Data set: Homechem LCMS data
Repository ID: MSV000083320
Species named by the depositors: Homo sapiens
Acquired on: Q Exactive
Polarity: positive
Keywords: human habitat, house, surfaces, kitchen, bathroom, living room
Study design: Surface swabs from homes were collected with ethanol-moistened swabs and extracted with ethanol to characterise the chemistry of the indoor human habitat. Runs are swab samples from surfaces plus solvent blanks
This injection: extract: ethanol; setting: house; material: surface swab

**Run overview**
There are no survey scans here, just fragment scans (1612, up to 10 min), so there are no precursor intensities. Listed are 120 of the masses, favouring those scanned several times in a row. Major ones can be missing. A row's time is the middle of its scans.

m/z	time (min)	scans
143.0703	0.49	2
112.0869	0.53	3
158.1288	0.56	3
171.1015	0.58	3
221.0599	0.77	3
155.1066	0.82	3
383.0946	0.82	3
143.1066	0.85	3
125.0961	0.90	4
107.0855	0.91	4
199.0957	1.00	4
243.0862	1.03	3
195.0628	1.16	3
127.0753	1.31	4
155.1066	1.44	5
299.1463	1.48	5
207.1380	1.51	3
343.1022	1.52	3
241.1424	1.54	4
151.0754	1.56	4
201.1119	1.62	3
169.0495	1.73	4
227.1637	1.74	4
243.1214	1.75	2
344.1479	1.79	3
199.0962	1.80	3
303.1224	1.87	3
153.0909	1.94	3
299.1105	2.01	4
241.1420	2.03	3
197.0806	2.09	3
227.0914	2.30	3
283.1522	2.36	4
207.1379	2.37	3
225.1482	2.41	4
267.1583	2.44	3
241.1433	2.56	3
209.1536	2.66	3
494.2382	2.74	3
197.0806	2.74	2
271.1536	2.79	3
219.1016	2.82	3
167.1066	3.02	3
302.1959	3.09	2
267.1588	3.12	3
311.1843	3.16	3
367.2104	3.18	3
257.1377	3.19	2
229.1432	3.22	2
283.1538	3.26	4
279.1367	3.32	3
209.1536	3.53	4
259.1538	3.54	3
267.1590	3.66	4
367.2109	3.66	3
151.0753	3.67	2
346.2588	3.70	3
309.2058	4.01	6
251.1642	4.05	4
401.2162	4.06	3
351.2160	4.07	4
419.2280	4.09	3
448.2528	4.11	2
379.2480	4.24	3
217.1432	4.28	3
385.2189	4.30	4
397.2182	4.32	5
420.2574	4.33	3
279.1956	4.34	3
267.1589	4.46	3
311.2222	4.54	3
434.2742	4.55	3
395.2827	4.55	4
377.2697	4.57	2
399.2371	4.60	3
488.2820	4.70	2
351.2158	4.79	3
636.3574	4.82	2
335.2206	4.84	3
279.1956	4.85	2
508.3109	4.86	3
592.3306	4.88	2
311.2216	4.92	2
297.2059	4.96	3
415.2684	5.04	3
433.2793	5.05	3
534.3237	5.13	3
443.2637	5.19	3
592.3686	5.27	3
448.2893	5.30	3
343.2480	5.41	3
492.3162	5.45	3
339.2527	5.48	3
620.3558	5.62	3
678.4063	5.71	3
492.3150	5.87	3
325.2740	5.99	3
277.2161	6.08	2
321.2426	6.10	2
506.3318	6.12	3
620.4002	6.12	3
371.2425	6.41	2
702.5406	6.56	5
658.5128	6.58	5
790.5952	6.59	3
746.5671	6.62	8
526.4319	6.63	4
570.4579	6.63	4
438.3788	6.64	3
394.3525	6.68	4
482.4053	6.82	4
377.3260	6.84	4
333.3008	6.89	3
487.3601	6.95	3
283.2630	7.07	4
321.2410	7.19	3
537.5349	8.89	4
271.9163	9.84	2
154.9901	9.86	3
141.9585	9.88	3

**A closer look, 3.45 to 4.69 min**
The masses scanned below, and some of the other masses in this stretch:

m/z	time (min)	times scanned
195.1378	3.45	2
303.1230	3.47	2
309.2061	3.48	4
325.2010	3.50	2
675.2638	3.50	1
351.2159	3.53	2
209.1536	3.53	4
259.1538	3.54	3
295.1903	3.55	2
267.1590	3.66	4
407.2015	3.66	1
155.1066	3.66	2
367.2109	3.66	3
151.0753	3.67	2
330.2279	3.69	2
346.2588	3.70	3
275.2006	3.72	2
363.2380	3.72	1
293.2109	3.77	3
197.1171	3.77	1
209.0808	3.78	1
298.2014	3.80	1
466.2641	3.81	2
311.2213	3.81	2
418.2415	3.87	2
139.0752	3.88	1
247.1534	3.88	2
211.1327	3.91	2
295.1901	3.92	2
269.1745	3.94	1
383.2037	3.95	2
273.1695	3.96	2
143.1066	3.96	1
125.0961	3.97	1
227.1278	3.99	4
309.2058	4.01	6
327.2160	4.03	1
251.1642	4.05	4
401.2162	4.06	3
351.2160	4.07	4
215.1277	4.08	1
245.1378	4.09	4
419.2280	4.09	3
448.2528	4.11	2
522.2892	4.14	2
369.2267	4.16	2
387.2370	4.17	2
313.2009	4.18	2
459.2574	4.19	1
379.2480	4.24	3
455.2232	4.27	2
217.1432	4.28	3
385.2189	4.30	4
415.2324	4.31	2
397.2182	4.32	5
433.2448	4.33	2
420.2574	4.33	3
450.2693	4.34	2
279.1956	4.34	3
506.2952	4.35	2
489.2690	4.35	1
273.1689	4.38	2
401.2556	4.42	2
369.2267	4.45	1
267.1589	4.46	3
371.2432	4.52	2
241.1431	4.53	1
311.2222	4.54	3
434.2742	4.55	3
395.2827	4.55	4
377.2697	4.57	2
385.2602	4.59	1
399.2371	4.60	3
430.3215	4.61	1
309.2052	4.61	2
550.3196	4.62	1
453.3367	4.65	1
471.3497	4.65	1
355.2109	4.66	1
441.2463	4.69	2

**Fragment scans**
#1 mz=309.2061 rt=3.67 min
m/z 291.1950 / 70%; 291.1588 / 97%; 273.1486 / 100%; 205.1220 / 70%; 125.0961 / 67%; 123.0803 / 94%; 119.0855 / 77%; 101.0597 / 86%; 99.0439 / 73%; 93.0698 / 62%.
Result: Composition C18H29O4+; not identified further.
Fragment ions: 93.0698 C7H9+; 99.0439 C5H7O2+; 101.0597 C5H9O2+; 119.0855 C9H11+; 205.1220 C13H17O2+; 291.1950 C18H27O3+ loss of H2O

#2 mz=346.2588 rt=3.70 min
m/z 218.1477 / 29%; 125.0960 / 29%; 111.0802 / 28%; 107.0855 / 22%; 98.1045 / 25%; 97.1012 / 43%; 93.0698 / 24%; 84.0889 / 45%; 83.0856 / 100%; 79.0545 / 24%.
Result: Likely formula C18H32O5 ([M+NH4]+, ion C18H36NO5+). A better scan would help confirm this.
Fragment ions: 79.0545 C6H7+; 83.0856 C6H11+; 93.0698 C7H9+; 97.1012 C7H13+; 107.0855 C8H11+; 111.0802 C7H11O+

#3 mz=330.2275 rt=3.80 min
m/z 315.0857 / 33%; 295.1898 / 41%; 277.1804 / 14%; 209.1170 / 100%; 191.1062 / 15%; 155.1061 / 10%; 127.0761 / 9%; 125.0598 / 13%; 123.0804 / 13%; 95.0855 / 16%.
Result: Likely formula C17H28O5 ([M+NH4]+, ion C17H32NO5+). Much of the strong signal is not assigned to this ion.

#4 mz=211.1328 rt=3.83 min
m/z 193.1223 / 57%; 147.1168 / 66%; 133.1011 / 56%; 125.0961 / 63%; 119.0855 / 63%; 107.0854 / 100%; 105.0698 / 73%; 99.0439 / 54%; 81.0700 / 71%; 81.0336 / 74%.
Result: Likely formula C12H18O3 ([M+H]+, ion C12H19O3+).
Fragment ions: 81.0336 C5H5O+; 81.0700 C6H9+; 99.0439 C5H7O2+; 105.0698 C8H9+; 107.0854 C8H11+; 119.0855 C9H11+ loss of C3H8O3; 147.1168 C11H15+ loss of CH2O2 + H2O; 193.1223 C12H17O2+ loss of H2O

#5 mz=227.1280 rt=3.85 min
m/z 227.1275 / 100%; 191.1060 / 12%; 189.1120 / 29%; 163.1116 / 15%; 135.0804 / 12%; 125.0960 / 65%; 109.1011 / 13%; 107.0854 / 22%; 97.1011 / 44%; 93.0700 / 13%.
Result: Composition C12H19O4+; not identified further.
Fragment ions: 93.0700 C7H9+; 97.1011 C7H13+; 107.0854 C8H11+; 109.1011 C8H13+; 163.1116 C11H15O+ loss of CH2O2 + H2O; 189.1120 C9H17O4+ loss of C3H2; 191.1060 C12H15O2+ loss of 2 H2O; 227.1275 C12H19O4+ precursor

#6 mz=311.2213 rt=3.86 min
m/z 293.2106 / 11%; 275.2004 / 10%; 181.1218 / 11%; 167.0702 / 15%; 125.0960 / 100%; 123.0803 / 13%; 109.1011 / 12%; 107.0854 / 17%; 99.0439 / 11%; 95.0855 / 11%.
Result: Composition C18H31O4+; not identified further.
Fragment ions: 95.0855 C7H11+; 99.0439 C5H7O2+; 107.0854 C8H11+; 109.1011 C8H13+; 167.0702 C9H11O3+; 181.1218 C11H17O2+; 275.2004 C18H27O2+ loss of 2 H2O; 293.2106 C18H29O3+ loss of H2O

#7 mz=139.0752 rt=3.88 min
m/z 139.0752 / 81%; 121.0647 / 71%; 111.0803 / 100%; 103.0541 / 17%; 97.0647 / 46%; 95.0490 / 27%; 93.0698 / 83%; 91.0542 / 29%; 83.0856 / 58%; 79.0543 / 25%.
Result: Composition C8H11O2+; not identified further.
Fragment ions: 79.0543 C6H7+ loss of C2H4O2; 83.0856 C6H11+ loss of C2O2; 91.0542 C7H7+ loss of CH4O2; 93.0698 C7H9+ loss of CH2O2; 95.0490 C6H7O+ loss of C2H4O; 97.0647 C6H9O+ loss of C2H2O; 103.0541 C8H7+ loss of 2 H2O; 111.0803 C7H11O+ loss of CO; 121.0647 C8H9O+ loss of H2O; 139.0752 C8H11O2+ precursor

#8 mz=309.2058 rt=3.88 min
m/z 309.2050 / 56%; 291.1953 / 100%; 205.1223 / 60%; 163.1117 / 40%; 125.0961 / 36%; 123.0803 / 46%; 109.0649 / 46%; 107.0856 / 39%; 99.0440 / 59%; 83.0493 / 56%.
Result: Composition C18H29O4+; not identified further.
Fragment ions: 83.0493 C5H7O+; 99.0440 C5H7O2+; 107.0856 C8H11+; 109.0649 C7H9O+; 163.1117 C11H15O+; 205.1223 C13H17O2+; 291.1953 C18H27O3+ loss of H2O; 309.2050 C18H29O4+ precursor

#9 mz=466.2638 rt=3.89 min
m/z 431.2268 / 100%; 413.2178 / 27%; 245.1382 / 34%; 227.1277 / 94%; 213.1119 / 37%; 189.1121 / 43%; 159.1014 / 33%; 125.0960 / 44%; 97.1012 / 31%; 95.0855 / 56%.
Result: Best ion formula, uncertain: C21H40NO10+.
Fragment ions: 95.0855 C7H11+; 97.1012 C7H13+; 159.1014 C8H15O3+; 189.1121 C9H17O4+; 213.1119 C11H17O4+; 227.1277 C12H19O4+; 245.1382 C12H21O5+; 413.2178 C21H33O8+ loss of 2 H2O + NH3; 431.2268 C21H35O9+ loss of H2O + NH3

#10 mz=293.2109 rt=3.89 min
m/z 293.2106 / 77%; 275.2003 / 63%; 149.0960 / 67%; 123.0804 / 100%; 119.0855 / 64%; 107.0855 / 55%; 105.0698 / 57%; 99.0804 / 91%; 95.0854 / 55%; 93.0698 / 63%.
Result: Composition C18H29O3+; not identified further.
Fragment ions: 93.0698 C7H9+; 95.0854 C7H11+; 99.0804 C6H11O+; 105.0698 C8H9+; 107.0855 C8H11+; 119.0855 C9H11+; 149.0960 C10H13O+; 275.2003 C18H27O2+ loss of H2O; 293.2106 C18H29O3+ precursor

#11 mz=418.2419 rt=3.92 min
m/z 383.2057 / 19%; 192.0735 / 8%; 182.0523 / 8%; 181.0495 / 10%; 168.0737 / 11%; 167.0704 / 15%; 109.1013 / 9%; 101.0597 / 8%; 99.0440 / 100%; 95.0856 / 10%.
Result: Mass differences fit H2O + NH3 to 383.2057. Low-mass fragments fit 109.1013 C8H13+, 101.0597 C5H9O2+, 99.0440 C5H7O2+, 95.0856 C7H11+. Formula: undetermined. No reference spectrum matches.

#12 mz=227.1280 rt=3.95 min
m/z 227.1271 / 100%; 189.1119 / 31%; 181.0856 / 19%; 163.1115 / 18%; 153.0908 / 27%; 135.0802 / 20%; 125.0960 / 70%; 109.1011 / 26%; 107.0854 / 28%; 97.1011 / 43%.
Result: Composition C12H19O4+; not identified further.
Fragment ions: 97.1011 C7H13+; 107.0854 C8H11+; 109.1011 C8H13+; 153.0908 C9H13O2+ loss of C3H6O2; 163.1115 C11H15O+ loss of CH2O2 + H2O; 181.0856 C10H13O3+ loss of C2H6O; 189.1119 C9H17O4+ loss of C3H2; 227.1271 C12H19O4+ precursor

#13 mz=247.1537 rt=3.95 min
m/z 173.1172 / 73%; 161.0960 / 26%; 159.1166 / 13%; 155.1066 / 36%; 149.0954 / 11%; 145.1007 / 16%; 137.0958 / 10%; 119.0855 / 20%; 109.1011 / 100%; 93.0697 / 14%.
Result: Likely formula C12H22O5 ([M+H]+, ion C12H23O5+).
Fragment ions: 93.0697 C7H9+; 109.1011 C8H13+; 119.0855 C9H11+; 137.0958 C9H13O+; 145.1007 C11H13+; 149.0954 C10H13O+; 155.1066 C9H15O2+ loss of C3H8O3; 161.0960 C11H13O+; 173.1172 C9H17O3+ loss of C3H6O2

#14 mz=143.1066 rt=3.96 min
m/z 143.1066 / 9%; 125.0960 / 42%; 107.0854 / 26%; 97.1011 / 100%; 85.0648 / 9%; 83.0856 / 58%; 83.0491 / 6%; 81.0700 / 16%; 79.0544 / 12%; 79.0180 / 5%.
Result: Composition C8H15O2+; not identified further.
Fragment ions: 79.0544 C6H7+; 81.0700 C6H9+ loss of C2H6O2; 83.0491 C5H7O+ loss of C3H8O; 83.0856 C6H11+ loss of C2H4O2; 85.0648 C5H9O+ loss of C3H6O; 97.1011 C7H13+ loss of CH2O2; 107.0854 C8H11+ loss of 2 H2O; 143.1066 C8H15O2+ precursor

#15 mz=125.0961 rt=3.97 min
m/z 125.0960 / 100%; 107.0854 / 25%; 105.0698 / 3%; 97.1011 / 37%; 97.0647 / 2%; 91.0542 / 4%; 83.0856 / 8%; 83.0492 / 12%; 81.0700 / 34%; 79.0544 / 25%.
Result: Composition C8H13O+; not identified further. Class: Organooxygen compounds.
Fragment ions: 79.0544 C6H7+ loss of C2H6O; 81.0700 C6H9+ loss of C2H4O; 83.0492 C5H7O+ loss of C3H6; 83.0856 C6H11+ loss of C2H2O; 91.0542 C7H7+; 97.0647 C6H9O+ loss of C2H4; 97.1011 C7H13+ loss of CO; 107.0854 C8H11+ loss of H2O

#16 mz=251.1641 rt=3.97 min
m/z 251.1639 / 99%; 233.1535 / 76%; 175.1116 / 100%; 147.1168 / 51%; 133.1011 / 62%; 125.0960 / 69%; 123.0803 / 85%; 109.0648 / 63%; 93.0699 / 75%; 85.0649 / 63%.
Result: Likely formula C15H22O3 ([M+H]+, ion C15H23O3+).
Fragment ions: 85.0649 C5H9O+; 93.0699 C7H9+; 109.0648 C7H9O+; 147.1168 C11H15+; 175.1116 C12H15O+ loss of C3H8O2; 233.1535 C15H21O2+ loss of H2O; 251.1639 C15H23O3+ precursor

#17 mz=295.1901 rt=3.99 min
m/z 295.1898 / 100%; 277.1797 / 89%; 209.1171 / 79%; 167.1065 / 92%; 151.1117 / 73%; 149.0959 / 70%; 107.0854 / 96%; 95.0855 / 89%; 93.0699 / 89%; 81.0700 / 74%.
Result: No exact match. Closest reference: Dihydroartemisinin, CC1CCC2C(C)C(O)OC3OC4(C)CCC1C32OO4 ([M+H-H2O]+ 267.1591), shifted by +28.0313 (+C2H4). That gives C17H27O4+. The link is tentative.
Fragment ions: 81.0700 C6H9+; 93.0699 C7H9+; 95.0855 C7H11+; 107.0854 C8H11+; 149.0959 C10H13O+; 151.1117 C10H15O+; 277.1797 C17H25O3+ loss of H2O; 295.1898 C17H27O4+ precursor

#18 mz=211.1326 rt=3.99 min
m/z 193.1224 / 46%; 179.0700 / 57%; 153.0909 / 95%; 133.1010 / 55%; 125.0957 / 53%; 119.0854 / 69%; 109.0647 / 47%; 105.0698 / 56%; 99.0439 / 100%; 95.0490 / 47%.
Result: Composition C12H19O3+; not identified further.
Fragment ions: 95.0490 C6H7O+; 99.0439 C5H7O2+; 105.0698 C8H9+; 109.0647 C7H9O+; 119.0854 C9H11+ loss of C3H8O3; 153.0909 C9H13O2+ loss of C3H6O; 193.1224 C12H17O2+ loss of H2O

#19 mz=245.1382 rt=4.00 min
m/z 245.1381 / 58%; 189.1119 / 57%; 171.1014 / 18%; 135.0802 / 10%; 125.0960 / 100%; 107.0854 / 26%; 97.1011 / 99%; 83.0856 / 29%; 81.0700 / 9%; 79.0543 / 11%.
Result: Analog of Diethyl 2-methyl-3-oxosuccinate (CCOC(=O)C(=O)C(C)C(=O)OCC); mass difference +42.0470, +C3H6. Ion C12H21O5+, neutral C12H20O5. Treat the relationship as a lead only.
Fragment ions: 79.0543 C6H7+; 81.0700 C6H9+; 83.0856 C6H11+; 97.1011 C7H13+; 107.0854 C8H11+; 171.1014 C9H15O3+ loss of C3H6O2; 189.1119 C9H17O4+ loss of C3H4O; 245.1381 C12H21O5+ precursor

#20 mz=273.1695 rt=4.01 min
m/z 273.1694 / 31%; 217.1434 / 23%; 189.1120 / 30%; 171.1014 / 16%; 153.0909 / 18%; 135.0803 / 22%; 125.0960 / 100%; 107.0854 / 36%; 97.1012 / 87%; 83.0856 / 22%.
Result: Likely formula C14H24O5 ([M+H]+, ion C14H25O5+).
Fragment ions: 83.0856 C6H11+; 97.1012 C7H13+; 107.0854 C8H11+; 153.0909 C9H13O2+; 171.1014 C9H15O3+; 189.1120 C9H17O4+ loss of C5H8O; 217.1434 C11H21O4+ loss of C3H4O; 273.1694 C14H25O5+ precursor

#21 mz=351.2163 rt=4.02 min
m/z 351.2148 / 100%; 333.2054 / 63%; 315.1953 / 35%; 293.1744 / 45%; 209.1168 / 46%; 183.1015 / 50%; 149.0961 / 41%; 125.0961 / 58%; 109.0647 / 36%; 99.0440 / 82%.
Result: Composition C20H31O5+; not identified further.
Fragment ions: 99.0440 C5H7O2+; 109.0647 C7H9O+; 149.0961 C10H13O+; 183.1015 C10H15O3+; 209.1168 C12H17O3+; 293.1744 C17H25O4+ loss of C3H6O; 315.1953 C20H27O3+ loss of 2 H2O; 333.2054 C20H29O4+ loss of H2O; 351.2148 C20H31O5+ precursor

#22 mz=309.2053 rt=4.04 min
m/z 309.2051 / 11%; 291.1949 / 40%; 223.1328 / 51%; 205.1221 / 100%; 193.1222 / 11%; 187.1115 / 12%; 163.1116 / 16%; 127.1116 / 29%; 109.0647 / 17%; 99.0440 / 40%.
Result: Composition C18H29O4+; not identified further.
Fragment ions: 99.0440 C5H7O2+; 109.0647 C7H9O+; 127.1116 C8H15O+; 163.1116 C11H15O+; 193.1222 C12H17O2+; 205.1221 C13H17O2+; 223.1328 C13H19O3+ loss of C5H10O; 291.1949 C18H27O3+ loss of H2O; 309.2051 C18H29O4+ precursor

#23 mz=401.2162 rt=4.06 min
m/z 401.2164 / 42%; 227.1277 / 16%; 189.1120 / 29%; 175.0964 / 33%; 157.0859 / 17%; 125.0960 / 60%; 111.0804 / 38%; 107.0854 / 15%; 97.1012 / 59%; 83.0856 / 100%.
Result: Best ion formula, uncertain: C20H33O8+.
Fragment ions: 83.0856 C6H11+; 97.1012 C7H13+; 107.0854 C8H11+; 111.0804 C7H11O+; 157.0859 C8H13O3+; 175.0964 C8H15O4+; 189.1120 C9H17O4+; 227.1277 C12H19O4+; 401.2164 C20H33O8+ precursor

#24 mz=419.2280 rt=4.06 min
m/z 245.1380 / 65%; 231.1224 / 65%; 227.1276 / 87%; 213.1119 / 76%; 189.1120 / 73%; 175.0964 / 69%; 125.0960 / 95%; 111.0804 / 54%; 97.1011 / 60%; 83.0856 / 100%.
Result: Best ion formula, uncertain: C20H35O9+.
Fragment ions: 83.0856 C6H11+; 97.1011 C7H13+; 111.0804 C7H11O+; 175.0964 C8H15O4+; 189.1120 C9H17O4+; 213.1119 C11H17O4+; 227.1276 C12H19O4+; 231.1224 C11H19O5+; 245.1380 C12H21O5+

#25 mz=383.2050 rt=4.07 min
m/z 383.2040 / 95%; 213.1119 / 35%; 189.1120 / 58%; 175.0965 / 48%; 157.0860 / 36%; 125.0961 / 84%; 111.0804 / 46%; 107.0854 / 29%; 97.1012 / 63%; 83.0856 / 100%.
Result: Best ion formula, uncertain: C20H31O7+. This ion alone may not settle the call.
Fragment ions: 83.0856 C6H11+; 97.1012 C7H13+; 107.0854 C8H11+; 111.0804 C7H11O+; 157.0860 C8H13O3+; 175.0965 C8H15O4+; 189.1120 C9H17O4+; 213.1119 C11H17O4+; 383.2040 C20H31O7+ precursor

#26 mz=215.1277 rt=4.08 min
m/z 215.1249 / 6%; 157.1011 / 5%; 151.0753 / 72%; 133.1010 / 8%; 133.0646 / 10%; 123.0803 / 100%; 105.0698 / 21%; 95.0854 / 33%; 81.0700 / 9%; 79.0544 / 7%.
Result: Composition C11H19O4+; not identified further.
Fragment ions: 79.0544 C6H7+; 81.0700 C6H9+; 95.0854 C7H11+; 105.0698 C8H9+; 133.0646 C9H9O+; 151.0753 C9H11O2+

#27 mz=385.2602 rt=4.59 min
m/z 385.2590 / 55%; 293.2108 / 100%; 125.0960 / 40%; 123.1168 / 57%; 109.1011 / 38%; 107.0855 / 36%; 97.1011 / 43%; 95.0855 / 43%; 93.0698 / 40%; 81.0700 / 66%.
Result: Best ion formula, uncertain: C21H37O6+.
Fragment ions: 81.0700 C6H9+; 93.0698 C7H9+; 95.0855 C7H11+; 97.1011 C7H13+; 107.0855 C8H11+; 109.1011 C8H13+; 123.1168 C9H15+; 293.2108 C18H29O3+ loss of C3H8O3; 385.2590 C21H37O6+ precursor

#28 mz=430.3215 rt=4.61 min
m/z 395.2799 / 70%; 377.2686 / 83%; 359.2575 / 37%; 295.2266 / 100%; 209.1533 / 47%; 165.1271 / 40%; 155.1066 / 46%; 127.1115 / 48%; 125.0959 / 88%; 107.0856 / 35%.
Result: Low-mass fragments fit 165.1271 C11H17O+, 155.1066 C9H15O2+, 127.1115 C8H15O+, 107.0856 C8H11+. Formula: undetermined. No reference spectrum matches.

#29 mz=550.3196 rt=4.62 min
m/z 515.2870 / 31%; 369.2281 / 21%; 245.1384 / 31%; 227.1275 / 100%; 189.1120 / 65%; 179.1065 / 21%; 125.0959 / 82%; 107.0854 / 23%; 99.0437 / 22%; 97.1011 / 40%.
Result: Likely formula C26H44O11 ([M+NH4]+, ion C26H48NO11+). A better scan would help confirm this.
Fragment ions: 97.1011 C7H13+; 99.0437 C5H7O2+; 107.0854 C8H11+; 179.1065 C11H15O2+; 189.1120 C9H17O4+; 227.1275 C12H19O4+; 245.1384 C12H21O5+; 369.2281 C20H33O6+; 515.2870 C26H43O10+ loss of H2O + NH3

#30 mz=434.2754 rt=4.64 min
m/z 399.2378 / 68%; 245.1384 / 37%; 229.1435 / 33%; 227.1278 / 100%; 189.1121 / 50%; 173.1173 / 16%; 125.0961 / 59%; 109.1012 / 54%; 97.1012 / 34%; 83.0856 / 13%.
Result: Likely formula C21H36O8 ([M+NH4]+, ion C21H40NO8+).
Fragment ions: 83.0856 C6H11+; 97.1012 C7H13+; 109.1012 C8H13+; 173.1173 C9H17O3+; 189.1121 C9H17O4+; 227.1278 C12H19O4+; 229.1435 C12H21O4+; 245.1384 C12H21O5+; 399.2378 C21H35O7+ loss of H2O + NH3

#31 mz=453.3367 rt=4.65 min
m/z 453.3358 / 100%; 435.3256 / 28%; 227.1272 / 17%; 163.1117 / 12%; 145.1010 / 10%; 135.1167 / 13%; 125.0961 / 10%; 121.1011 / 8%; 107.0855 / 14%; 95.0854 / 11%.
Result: Best ion formula, uncertain: C30H45O3+.
Fragment ions: 95.0854 C7H11+; 107.0855 C8H11+; 135.1167 C10H15+; 145.1010 C11H13+; 163.1117 C11H15O+; 435.3256 C30H43O2+ loss of H2O; 453.3358 C30H45O3+ precursor

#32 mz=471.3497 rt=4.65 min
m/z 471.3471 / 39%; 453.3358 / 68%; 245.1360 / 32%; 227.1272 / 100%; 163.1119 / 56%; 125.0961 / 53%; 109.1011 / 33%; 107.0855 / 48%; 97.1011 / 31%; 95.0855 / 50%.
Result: Low-mass fragments fit 163.1119 C11H15O+, 109.1011 C8H13+, 107.0855 C8H11+, 97.1011 C7H13+, 95.0855 C7H11+. Formula: undetermined. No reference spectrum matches.

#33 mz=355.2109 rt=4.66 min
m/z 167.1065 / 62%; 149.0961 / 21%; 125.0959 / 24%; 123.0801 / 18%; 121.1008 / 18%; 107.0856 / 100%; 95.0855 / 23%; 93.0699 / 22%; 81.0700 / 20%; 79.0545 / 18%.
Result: Likely formula C19H30O6 ([M+H]+, ion C19H31O6+).
Fragment ions: 79.0545 C6H7+; 81.0700 C6H9+; 93.0699 C7H9+; 95.0855 C7H11+; 107.0856 C8H11+; 149.0961 C10H13O+; 167.1065 C10H15O2+

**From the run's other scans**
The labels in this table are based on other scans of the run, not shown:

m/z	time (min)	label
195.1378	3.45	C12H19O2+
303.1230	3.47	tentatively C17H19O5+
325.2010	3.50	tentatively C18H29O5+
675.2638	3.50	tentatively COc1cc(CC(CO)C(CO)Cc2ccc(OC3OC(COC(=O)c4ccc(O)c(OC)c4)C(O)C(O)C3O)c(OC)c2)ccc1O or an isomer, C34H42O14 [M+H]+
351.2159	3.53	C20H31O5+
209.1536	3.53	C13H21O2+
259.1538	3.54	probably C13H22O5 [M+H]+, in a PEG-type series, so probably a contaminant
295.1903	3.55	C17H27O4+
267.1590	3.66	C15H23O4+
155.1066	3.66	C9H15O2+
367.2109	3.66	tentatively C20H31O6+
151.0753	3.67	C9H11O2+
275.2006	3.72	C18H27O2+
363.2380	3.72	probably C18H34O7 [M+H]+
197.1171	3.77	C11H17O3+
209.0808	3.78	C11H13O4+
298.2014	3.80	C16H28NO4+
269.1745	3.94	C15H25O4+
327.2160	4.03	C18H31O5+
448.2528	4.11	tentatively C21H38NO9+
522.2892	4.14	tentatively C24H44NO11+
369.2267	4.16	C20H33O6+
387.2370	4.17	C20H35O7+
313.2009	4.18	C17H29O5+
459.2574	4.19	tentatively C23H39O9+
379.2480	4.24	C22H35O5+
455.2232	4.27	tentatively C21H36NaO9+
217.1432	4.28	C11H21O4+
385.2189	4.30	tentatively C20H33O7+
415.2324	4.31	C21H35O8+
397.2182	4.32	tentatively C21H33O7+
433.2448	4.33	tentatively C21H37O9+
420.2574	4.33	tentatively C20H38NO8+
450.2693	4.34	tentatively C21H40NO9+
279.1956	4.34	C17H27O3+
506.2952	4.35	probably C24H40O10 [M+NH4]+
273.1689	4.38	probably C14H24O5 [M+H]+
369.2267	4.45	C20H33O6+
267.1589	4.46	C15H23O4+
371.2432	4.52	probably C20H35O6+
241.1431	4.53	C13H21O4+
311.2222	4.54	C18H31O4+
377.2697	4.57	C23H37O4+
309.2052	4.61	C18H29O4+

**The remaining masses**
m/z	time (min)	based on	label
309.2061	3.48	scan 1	C18H29O4+
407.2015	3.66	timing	probably [M+2Na-H]+ of the molecule that gives 363.2380 (C18H34O7)
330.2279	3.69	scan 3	probably C17H28O5 [M+NH4]+ (the spectrum may be mixed)
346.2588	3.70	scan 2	probably C18H32O5 [M+NH4]+
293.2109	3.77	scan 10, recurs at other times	C18H29O3+ (perhaps background, or a peak's tail)
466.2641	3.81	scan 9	tentatively C21H40NO10+
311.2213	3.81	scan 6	C18H31O4+
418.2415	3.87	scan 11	unknown
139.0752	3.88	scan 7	C8H11O2+
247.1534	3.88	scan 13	probably C12H22O5 [M+H]+
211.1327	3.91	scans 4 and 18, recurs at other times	probably C12H18O3 [M+H]+ (perhaps background, or a peak's tail)
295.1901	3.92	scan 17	C17H27O4+
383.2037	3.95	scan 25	tentatively C20H31O7+
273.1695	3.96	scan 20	probably C14H24O5 [M+H]+
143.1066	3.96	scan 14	C8H15O2+
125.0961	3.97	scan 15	C8H13O+
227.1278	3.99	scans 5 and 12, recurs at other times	C12H19O4+ (perhaps background, or a peak's tail)
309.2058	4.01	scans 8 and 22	C18H29O4+
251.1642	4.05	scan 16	probably C15H22O3 [M+H]+
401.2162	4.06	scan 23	tentatively C20H33O8+
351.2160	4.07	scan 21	C20H31O5+
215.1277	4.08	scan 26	C11H19O4+
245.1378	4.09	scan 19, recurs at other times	C12H21O5+ (perhaps background, or a peak's tail)
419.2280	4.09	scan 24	tentatively C20H35O9+
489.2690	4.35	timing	probably [M+H]+ of the molecule that gives 506.2952 (C24H40O10)
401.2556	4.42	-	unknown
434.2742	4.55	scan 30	probably C21H36O8 [M+NH4]+
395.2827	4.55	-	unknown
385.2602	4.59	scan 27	tentatively C21H37O6+
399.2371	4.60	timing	probably [M+H-H2O]+ of the molecule that gives 434.2742 (C21H36O8)
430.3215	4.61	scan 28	unknown
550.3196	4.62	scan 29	probably C26H44O11 [M+NH4]+
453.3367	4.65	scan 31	tentatively C30H45O3+
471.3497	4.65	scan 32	unknown
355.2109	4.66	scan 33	probably C19H30O6 [M+H]+
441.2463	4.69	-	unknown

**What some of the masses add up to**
- At 3.72 min, 2 masses probably come from one molecule, C18H34O7: 363.2380 [M+H]+ and 407.2015 [M+2Na-H]+.
- At 4.35 min, 2 masses probably come from one molecule, C24H40O10: 506.2952 [M+NH4]+ and 489.2690 [M+H]+.
- At 4.55 min, 2 masses probably come from one molecule, C21H36O8: 434.2742 [M+NH4]+ and 399.2371 [M+H-H2O]+.